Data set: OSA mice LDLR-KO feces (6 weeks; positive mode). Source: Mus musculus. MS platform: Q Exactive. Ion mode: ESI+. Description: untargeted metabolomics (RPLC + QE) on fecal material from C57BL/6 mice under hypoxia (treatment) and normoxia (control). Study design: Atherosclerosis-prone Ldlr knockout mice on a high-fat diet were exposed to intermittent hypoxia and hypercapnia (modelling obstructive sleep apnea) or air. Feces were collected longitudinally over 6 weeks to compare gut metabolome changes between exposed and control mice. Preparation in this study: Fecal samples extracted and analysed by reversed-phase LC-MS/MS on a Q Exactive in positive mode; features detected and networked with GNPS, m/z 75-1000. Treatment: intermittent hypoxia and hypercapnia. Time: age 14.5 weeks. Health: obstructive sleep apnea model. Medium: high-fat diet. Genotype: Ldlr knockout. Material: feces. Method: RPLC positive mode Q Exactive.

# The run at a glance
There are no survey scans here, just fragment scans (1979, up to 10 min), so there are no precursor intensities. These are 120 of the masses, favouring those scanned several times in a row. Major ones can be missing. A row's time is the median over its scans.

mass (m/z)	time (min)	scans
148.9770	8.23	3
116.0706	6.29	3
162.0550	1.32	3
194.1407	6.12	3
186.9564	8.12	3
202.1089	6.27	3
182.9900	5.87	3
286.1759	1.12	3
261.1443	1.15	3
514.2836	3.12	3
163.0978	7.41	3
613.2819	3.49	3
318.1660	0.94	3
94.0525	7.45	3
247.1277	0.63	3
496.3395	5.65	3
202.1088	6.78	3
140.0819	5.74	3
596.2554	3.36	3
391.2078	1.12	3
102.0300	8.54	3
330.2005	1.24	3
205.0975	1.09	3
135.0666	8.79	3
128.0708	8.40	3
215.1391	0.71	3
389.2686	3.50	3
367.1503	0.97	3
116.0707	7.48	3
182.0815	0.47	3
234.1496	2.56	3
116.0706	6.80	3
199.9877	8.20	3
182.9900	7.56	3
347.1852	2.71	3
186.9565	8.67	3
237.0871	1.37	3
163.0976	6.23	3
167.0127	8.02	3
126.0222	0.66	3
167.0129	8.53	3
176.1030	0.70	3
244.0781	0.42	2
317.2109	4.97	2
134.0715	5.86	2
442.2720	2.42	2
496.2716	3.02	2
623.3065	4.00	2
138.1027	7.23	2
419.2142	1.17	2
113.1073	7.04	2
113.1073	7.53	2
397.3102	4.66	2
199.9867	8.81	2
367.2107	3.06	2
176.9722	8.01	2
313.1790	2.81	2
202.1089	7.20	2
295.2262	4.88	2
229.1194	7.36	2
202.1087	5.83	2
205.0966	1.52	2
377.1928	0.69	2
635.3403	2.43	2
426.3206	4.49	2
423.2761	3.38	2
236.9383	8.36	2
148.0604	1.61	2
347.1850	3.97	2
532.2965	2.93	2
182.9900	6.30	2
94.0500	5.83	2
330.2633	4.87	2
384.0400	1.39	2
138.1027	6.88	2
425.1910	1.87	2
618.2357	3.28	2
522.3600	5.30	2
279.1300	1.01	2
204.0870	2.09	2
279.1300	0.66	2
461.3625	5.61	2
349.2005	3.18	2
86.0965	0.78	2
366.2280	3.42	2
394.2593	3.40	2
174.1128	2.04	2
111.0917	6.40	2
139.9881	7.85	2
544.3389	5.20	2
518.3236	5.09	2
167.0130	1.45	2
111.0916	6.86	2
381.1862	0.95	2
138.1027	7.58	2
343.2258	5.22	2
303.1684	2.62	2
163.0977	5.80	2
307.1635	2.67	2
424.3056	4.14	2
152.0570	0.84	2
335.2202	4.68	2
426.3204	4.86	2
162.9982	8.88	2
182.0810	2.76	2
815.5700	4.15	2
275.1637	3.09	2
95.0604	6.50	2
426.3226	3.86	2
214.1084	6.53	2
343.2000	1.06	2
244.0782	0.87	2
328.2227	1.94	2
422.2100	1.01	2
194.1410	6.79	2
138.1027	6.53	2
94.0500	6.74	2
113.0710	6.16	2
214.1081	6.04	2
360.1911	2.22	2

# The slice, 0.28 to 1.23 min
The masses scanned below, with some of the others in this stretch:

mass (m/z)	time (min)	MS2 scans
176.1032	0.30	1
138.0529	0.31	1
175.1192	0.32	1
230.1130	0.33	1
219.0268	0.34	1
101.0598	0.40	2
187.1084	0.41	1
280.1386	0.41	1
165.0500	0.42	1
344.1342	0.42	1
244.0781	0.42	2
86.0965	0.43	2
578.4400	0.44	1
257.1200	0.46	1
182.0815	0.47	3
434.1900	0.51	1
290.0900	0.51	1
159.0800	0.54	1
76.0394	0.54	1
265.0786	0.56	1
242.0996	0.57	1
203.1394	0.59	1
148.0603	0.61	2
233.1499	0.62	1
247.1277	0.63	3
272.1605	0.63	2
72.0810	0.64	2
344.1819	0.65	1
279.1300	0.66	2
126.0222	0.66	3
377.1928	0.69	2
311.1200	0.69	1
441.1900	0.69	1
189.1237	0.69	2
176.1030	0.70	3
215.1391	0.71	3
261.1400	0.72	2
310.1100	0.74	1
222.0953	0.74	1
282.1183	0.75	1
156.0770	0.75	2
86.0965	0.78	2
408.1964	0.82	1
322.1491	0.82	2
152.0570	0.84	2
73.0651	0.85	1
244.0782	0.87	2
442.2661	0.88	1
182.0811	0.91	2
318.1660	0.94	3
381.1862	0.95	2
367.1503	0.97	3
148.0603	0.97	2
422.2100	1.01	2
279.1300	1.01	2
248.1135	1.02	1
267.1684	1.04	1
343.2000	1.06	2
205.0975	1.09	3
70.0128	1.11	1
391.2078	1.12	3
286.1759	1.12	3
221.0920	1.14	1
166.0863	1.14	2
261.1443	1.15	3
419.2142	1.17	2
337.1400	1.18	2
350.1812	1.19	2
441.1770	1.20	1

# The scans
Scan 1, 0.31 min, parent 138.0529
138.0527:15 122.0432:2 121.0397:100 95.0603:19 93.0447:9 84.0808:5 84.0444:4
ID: Formula: undetermined. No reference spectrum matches.

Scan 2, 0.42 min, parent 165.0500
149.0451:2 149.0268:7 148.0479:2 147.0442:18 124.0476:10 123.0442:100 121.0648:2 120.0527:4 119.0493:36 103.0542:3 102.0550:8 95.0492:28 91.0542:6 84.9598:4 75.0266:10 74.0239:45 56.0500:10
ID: Fragments with one fitting formula: 102.0550 C4H8NO2+, 91.0542 C7H7+, 74.0239 C2H4NO2+. Formula: undetermined. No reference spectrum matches.

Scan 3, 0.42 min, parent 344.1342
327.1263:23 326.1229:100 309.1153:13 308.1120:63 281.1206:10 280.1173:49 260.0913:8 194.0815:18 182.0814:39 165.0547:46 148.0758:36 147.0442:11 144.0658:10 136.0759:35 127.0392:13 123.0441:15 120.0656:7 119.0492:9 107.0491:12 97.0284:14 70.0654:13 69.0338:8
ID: Precursor loses H2O to 326.1229, 2 H2O to 308.1120, CH2O2 + H2O to 280.1173, C6H10O5 to 182.0814. Likely N-Fructosyl tyrosine, O=C(O)C(Cc1ccc(O)cc1)NCC1(O)OC(CO)C(O)C1O or a close isomer (C15H21NO8, [M+H]+). Estimated probability 0.88.
Ranked candidates for C15H21NO8 [M+H]+:
- N-Fructosyl tyrosine, O=C(O)C(Cc1ccc(O)cc1)NCC1(O)OC(CO)C(O)C1O, p=0.27
- N-(1-deoxy-fructopyranos-1-yl)-tyrosine betaine, O=C(O)C(Cc1ccc(O)cc1)NCC1(O)OCC(O)C(O)C1O, p=0.15
- O=C(O)C(Cc1ccc(O)cc1)NCC(=O)C(O)C(O)C(O)CO, p=0.03
- other, p=0.55

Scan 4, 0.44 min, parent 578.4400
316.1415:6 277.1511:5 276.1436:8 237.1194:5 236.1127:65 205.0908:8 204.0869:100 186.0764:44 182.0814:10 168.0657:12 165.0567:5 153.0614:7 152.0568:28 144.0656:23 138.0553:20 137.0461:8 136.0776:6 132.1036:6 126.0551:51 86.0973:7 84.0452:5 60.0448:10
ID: Fragments with one fitting formula: 144.0656 C6H10NO3+, 86.0973 C5H12N+, 60.0448 C2H6NO+. Ranked ion formulas (unconfirmed): C34H60NO6+ 0.57. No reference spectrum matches.

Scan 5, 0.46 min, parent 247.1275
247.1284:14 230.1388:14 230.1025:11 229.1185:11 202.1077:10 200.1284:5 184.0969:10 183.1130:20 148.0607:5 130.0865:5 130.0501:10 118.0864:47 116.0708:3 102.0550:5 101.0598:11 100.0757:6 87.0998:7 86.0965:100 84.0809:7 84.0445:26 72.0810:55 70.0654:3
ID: Precursor loses NH3 to 230.1025, H2O to 229.1185, CH2O2 + H2O to 183.1130, C5H7NO3 to 118.0864. Ion C10H19N2O5+, likely [M+H]+ of C10H18N2O5; structure open. Estimated probability 0.96.
Ranked candidates for C10H18N2O5 [M+H]+:
- Ile-Asp, CCC(C)C(N)C(=O)NC(CC(=O)O)C(=O)O, p=0.13
- Leu-Asp, CC(C)CC(N)C(=O)NC(CC(=O)O)C(=O)O, p=0.11
- Asp-Ile, CCC(C)C(NC(=O)C(N)CC(=O)O)C(=O)O, p=0.07
- other, p=0.69

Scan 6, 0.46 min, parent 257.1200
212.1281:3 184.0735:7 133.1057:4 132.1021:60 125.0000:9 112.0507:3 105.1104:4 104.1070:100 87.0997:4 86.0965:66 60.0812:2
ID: Fragments with one fitting formula: 104.1070 C5H14NO+. Formula: undetermined. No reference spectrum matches.

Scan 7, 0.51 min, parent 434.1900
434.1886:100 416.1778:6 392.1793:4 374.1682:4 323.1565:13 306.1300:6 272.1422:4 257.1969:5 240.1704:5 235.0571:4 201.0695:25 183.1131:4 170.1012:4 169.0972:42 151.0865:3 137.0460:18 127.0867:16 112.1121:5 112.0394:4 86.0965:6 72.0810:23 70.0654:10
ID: Precursor loses H2O to 416.1778, C2H2O to 392.1793. Ion C17H32N5O4S2+, likely [M+H]+ of C17H31N5O4S2; structure open. Estimated probability 0.86. Likely class: Carboxylic acids and derivatives.

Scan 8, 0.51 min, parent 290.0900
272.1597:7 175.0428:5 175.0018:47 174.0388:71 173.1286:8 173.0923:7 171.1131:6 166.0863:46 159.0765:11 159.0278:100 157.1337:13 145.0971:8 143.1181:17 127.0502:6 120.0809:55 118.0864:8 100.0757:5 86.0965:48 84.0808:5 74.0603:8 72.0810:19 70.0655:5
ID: Fragments with one fitting formula: 120.0809 C8H10N+, 118.0864 C5H12NO2+, 86.0965 C5H12N+, 74.0603 C3H8NO+, 72.0810 C4H10N+. Formula: undetermined. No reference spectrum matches.

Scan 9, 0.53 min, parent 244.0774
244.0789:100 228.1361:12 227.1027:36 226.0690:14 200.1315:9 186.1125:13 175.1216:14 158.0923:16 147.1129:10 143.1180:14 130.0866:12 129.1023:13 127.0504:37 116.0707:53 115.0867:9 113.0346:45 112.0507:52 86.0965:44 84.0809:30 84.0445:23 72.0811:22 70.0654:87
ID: Tentative composition C8H15NNaO6+. This scan alone may not settle the call. Estimated probability 0.73.
Ranked candidates for C8H15NO6 [M+Na]+:
- N-acetylglucosamine, CC(=O)NC1C(O)OC(CO)C(O)C1O, p=0.11
- N-Acetyl-D-Mannosamine, CC(=O)NC(C=O)C(O)C(O)C(O)CO, p=0.03
- other, p=0.86

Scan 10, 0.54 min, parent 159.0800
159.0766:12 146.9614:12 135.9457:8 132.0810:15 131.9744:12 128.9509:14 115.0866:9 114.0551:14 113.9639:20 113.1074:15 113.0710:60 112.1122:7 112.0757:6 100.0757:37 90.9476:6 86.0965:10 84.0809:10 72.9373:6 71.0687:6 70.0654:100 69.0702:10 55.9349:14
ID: Fragments with one fitting formula: 112.1122 C7H14N+, 86.0965 C5H12N+, 84.0809 C5H10N+, 69.0702 C5H9+. Formula: undetermined. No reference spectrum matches.

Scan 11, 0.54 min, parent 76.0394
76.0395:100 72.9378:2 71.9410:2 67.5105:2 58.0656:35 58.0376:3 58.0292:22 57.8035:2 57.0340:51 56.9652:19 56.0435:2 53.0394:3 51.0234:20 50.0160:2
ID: Precursor loses H2O to 58.0292. Composition C2H6NO2+; not identified further.

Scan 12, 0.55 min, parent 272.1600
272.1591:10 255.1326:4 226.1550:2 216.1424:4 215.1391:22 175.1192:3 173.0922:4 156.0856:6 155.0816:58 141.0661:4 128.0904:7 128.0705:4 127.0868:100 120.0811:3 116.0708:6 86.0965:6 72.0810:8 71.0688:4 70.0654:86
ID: Fragment formulas: 127.0868 C6H11N2O+, 70.0654 C4H8N+. Tentatively Gly-Pro-Val, CC(C)C(NC(=O)C1CCCN1C(=O)CN)C(=O)O or a related isomer (C12H21N3O4, [M+H]+). Estimated probability 0.68.

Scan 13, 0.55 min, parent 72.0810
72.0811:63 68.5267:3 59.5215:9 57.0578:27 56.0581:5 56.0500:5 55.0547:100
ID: Precursor loses NH3 to 55.0547. Composition C4H10N+; not identified further. Possibly formed in the source. Estimated probability 1.00.

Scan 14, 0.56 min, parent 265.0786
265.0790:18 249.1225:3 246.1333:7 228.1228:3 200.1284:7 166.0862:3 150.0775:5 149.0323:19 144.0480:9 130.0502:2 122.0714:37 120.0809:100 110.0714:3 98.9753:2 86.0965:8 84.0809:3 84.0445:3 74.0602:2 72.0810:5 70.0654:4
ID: Likely Thymidine, Cc1cn(C2CC(O)C(CO)O2)c(=O)[nH]c1=O (C10H14N2O5, [M+Na]+). Estimated probability 0.70.
Ranked candidates for C10H14N2O5 [M+Na]+:
- Thymidine, Cc1cn(C2CC(O)C(CO)O2)c(=O)[nH]c1=O, p=0.70
- Cc1cn(C2OCC(O)C2CO)c(=O)nc1O, p=0.07
- other, p=0.23

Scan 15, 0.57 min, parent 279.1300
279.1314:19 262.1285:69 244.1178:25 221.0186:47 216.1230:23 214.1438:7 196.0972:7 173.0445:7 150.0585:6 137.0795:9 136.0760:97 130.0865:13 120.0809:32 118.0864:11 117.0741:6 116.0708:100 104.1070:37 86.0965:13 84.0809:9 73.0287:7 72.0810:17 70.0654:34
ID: Fragments with one fitting formula: 120.0809 C8H10N+, 116.0708 C5H10NO2+, 104.1070 C5H14NO+, 72.0810 C4H10N+, 70.0654 C4H8N+. Ranked ion formulas (unconfirmed): C9H19N4O6+ 0.10. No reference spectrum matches.

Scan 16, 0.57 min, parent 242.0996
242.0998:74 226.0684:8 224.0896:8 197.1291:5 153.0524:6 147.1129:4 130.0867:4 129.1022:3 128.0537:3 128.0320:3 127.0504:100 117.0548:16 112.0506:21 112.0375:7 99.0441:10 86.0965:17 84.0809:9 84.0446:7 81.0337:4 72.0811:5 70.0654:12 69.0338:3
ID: Fragment formulas: 117.0548 C5H9O3+, 86.0965 C5H12N+, 70.0654 C4H8N+. Composition C9H17NNaO5+; not identified further.

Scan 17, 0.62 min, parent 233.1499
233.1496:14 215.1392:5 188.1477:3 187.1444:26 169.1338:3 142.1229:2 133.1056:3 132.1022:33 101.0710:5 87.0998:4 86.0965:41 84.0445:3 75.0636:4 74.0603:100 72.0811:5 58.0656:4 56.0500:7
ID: Precursor loses CH2O2 to 187.1444. Peaks explained: 187.1444 C9H19N2O2+, 132.1022 C6H14NO2+, 86.0965 C5H12N+, 74.0603 C3H8NO+. Ion C10H21N2O4+, likely [M+H]+ of C10H20N2O4; structure open. Estimated probability 0.98.

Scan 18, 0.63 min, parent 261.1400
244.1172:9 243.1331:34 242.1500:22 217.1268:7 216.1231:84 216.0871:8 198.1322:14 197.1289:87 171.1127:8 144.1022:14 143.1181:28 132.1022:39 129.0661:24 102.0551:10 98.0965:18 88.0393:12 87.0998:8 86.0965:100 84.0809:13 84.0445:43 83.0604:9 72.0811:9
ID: Fragments with one fitting formula: 98.0965 C6H12N+, 88.0393 C3H6NO2+, 86.0965 C5H12N+, 84.0809 C5H10N+, 84.0445 C4H6NO+. Formula: undetermined. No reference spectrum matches.

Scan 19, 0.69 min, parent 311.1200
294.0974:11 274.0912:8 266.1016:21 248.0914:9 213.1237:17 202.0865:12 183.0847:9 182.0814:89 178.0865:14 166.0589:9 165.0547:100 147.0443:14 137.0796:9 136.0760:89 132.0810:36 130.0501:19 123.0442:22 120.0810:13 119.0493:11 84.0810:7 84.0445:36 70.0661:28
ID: Fragments with one fitting formula: 132.0810 C9H10N+, 130.0501 C5H8NO3+, 120.0810 C8H10N+, 84.0445 C4H6NO+, 70.0661 C4H8N+. Formula: undetermined. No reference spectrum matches.

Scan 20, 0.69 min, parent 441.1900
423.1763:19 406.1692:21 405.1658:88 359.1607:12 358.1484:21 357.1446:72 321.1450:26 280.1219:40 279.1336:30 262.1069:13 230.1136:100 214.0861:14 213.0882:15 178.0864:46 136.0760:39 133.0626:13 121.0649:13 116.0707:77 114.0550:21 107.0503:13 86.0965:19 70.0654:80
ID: Tentative composition C20H29N2O9+. Estimated probability 0.52.
Ranked candidates for C20H28N2O9 [M+H]+:
- O=C(CNC(Cc1ccc(O)cc1)C(=O)N1CCCC1C(=O)O)C(O)C(O)C(O)CO (in silico), p=0.08
- NC(Cc1ccc(O)cc1)C(=O)N1CCCC1C(=O)OCC1OC(O)C(O)C(O)C1O, p=0.05
- O=C(O)C1CCCN1C(=O)C(Cc1ccc(O)cc1)NCC1(O)OC(CO)C(O)C1O (in silico), p=0.03
- other, p=0.84

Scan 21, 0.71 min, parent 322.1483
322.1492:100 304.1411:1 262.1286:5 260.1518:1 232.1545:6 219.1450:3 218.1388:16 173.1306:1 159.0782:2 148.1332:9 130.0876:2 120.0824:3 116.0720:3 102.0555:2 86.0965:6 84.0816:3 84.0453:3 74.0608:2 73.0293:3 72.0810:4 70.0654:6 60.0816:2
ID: Precursor loses C2H4O2 to 262.1286. Ion C13H24NO8+, likely [M]+ of C13H24NO8; structure open. Estimated probability 0.79.
Ranked candidates for C13H24NO8 [M]+:
- C[N+](C)(C)CCOCCOC(=O)CC(O)(CC(=O)O)C(=O)O (in silico), p=0.15
- other, p=0.85

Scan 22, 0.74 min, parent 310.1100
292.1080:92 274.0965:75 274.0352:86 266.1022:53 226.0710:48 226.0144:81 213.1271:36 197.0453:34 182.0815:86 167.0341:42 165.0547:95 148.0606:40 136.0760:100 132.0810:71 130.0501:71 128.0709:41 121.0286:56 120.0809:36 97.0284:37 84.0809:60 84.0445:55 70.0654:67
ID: Fragments with one fitting formula: 132.0810 C9H10N+, 130.0501 C5H8NO3+, 84.0809 C5H10N+, 84.0445 C4H6NO+, 70.0654 C4H8N+. Formula: undetermined. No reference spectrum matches.

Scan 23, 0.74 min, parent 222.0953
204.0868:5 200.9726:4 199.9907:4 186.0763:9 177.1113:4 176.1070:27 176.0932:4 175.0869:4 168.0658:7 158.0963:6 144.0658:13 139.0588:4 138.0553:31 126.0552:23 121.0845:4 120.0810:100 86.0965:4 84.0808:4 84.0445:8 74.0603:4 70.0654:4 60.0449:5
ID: Tentative composition C8H16NO6+. This scan alone may not settle the call.

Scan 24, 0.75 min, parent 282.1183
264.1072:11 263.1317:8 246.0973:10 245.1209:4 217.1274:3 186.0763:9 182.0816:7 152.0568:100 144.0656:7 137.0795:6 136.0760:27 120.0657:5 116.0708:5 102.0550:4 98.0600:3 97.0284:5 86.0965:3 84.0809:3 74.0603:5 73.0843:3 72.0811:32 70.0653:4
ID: Precursor loses H2O to 264.1072, 2 H2O to 246.0973. Tentative composition C11H16N5O4+. This scan alone may not settle the call. Estimated probability 0.62.

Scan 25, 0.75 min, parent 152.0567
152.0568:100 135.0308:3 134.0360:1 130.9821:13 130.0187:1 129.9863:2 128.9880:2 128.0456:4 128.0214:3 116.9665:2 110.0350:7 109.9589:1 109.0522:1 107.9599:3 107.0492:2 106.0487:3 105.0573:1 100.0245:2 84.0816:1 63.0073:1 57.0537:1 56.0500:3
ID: Precursor loses NH3 to 135.0308. Fragment formulas: 135.0308 C5H3N4O+, 110.0350 C4H4N3O+, 109.0522 C4H5N4+, 56.0500 C3H6N+. Composition C5H6N5O+; not identified further.

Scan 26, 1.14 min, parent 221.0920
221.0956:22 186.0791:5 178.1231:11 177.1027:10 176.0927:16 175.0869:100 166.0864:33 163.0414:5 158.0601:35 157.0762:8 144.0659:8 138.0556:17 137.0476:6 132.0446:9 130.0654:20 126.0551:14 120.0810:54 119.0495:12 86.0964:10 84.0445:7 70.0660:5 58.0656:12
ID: Precursor loses CH2O2 to 175.0869. [M+H]+ of C11H12N2O3; best candidate, uncertain: Oxindolylalanine, NC(CC1C(=O)Nc2ccccc21)C(=O)O. Estimated probability 0.56.
Ranked candidates for C11H12N2O3 [M+H]+:
- Oxindolylalanine, NC(CC1C(=O)Nc2ccccc21)C(=O)O, p=0.56
- 5-hydroxy-l-tryptophan, NC(Cc1c[nH]c2ccc(O)cc12)C(=O)O, p=0.04
- N=CC(=O)NC(Cc1ccccc1)C(=O)O (in silico), p=0.03
- other, p=0.37

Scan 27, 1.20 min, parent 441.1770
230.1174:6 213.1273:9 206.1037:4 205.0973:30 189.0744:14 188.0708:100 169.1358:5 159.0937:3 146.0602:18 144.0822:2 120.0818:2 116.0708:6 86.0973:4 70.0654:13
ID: Ion C22H25N4O6+, likely [2M+H]+ of C11H12N2O3; structure open. Another ion of the same compound would help confirm this. Estimated probability 0.81.

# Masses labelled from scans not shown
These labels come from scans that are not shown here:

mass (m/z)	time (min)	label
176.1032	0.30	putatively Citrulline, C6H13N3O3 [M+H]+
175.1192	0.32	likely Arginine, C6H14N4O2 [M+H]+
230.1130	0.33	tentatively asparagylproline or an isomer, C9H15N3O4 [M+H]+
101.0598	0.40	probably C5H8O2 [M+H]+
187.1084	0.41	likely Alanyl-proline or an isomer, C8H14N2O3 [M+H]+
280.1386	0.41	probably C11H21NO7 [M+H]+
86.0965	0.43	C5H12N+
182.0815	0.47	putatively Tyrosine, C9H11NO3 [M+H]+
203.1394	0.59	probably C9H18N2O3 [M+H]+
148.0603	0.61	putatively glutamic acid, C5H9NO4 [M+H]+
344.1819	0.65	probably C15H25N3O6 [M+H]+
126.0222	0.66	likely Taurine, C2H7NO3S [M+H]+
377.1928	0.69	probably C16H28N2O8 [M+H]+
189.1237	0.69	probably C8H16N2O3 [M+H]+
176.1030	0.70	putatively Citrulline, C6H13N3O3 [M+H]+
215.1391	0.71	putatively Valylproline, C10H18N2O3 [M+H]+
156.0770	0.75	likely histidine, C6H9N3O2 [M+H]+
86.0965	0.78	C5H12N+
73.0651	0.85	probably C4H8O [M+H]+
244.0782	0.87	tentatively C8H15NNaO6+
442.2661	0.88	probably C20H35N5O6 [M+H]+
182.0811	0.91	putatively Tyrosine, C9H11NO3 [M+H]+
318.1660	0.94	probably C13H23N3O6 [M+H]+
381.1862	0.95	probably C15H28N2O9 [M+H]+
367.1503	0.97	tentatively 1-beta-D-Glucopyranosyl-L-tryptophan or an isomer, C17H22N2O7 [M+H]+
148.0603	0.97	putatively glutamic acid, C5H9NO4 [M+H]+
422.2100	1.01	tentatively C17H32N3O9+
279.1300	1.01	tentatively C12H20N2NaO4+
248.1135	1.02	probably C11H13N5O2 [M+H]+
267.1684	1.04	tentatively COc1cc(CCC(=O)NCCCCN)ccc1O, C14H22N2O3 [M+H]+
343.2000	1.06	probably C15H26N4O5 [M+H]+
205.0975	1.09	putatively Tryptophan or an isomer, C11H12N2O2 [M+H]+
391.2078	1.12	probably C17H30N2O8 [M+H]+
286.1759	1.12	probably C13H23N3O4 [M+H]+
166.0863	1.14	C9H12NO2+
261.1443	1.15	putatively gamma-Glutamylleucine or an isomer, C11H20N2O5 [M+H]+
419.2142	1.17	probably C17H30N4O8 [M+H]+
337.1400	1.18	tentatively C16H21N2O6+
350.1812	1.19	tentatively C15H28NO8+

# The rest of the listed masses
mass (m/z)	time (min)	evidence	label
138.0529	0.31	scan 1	unknown
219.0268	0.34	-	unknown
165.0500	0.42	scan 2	unknown
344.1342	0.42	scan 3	likely N-Fructosyl tyrosine or an isomer, C15H21NO8 [M+H]+
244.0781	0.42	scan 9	tentatively C8H15NNaO6+
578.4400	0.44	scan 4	unknown
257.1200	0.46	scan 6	unknown
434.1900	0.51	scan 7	probably C17H31N5O4S2 [M+H]+
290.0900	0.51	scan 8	unknown
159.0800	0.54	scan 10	unknown
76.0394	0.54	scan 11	probably C2H6NO2+
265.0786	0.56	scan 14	likely Thymidine, C10H14N2O5 [M+Na]+
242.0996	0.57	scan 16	probably C9H17NNaO5+
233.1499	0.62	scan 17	probably C10H20N2O4 [M+H]+
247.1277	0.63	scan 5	probably C10H18N2O5 [M+H]+
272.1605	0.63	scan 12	tentatively Gly-Pro-Val or an isomer, C12H21N3O4 [M+H]+
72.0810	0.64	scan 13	C4H10N+
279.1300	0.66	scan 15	unknown
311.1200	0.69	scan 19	unknown
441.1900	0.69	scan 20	tentatively C20H29N2O9+
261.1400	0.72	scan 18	unknown
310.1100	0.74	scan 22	unknown
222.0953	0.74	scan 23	tentatively C8H16NO6+
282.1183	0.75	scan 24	tentatively C11H16N5O4+
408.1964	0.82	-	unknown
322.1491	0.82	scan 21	probably C13H24NO8 [M]+
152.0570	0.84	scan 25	probably C5H6N5O+
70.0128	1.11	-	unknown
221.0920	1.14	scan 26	tentatively Oxindolylalanine, C11H12N2O3 [M+H]+
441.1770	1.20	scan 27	probably C11H12N2O3 [2M+H]+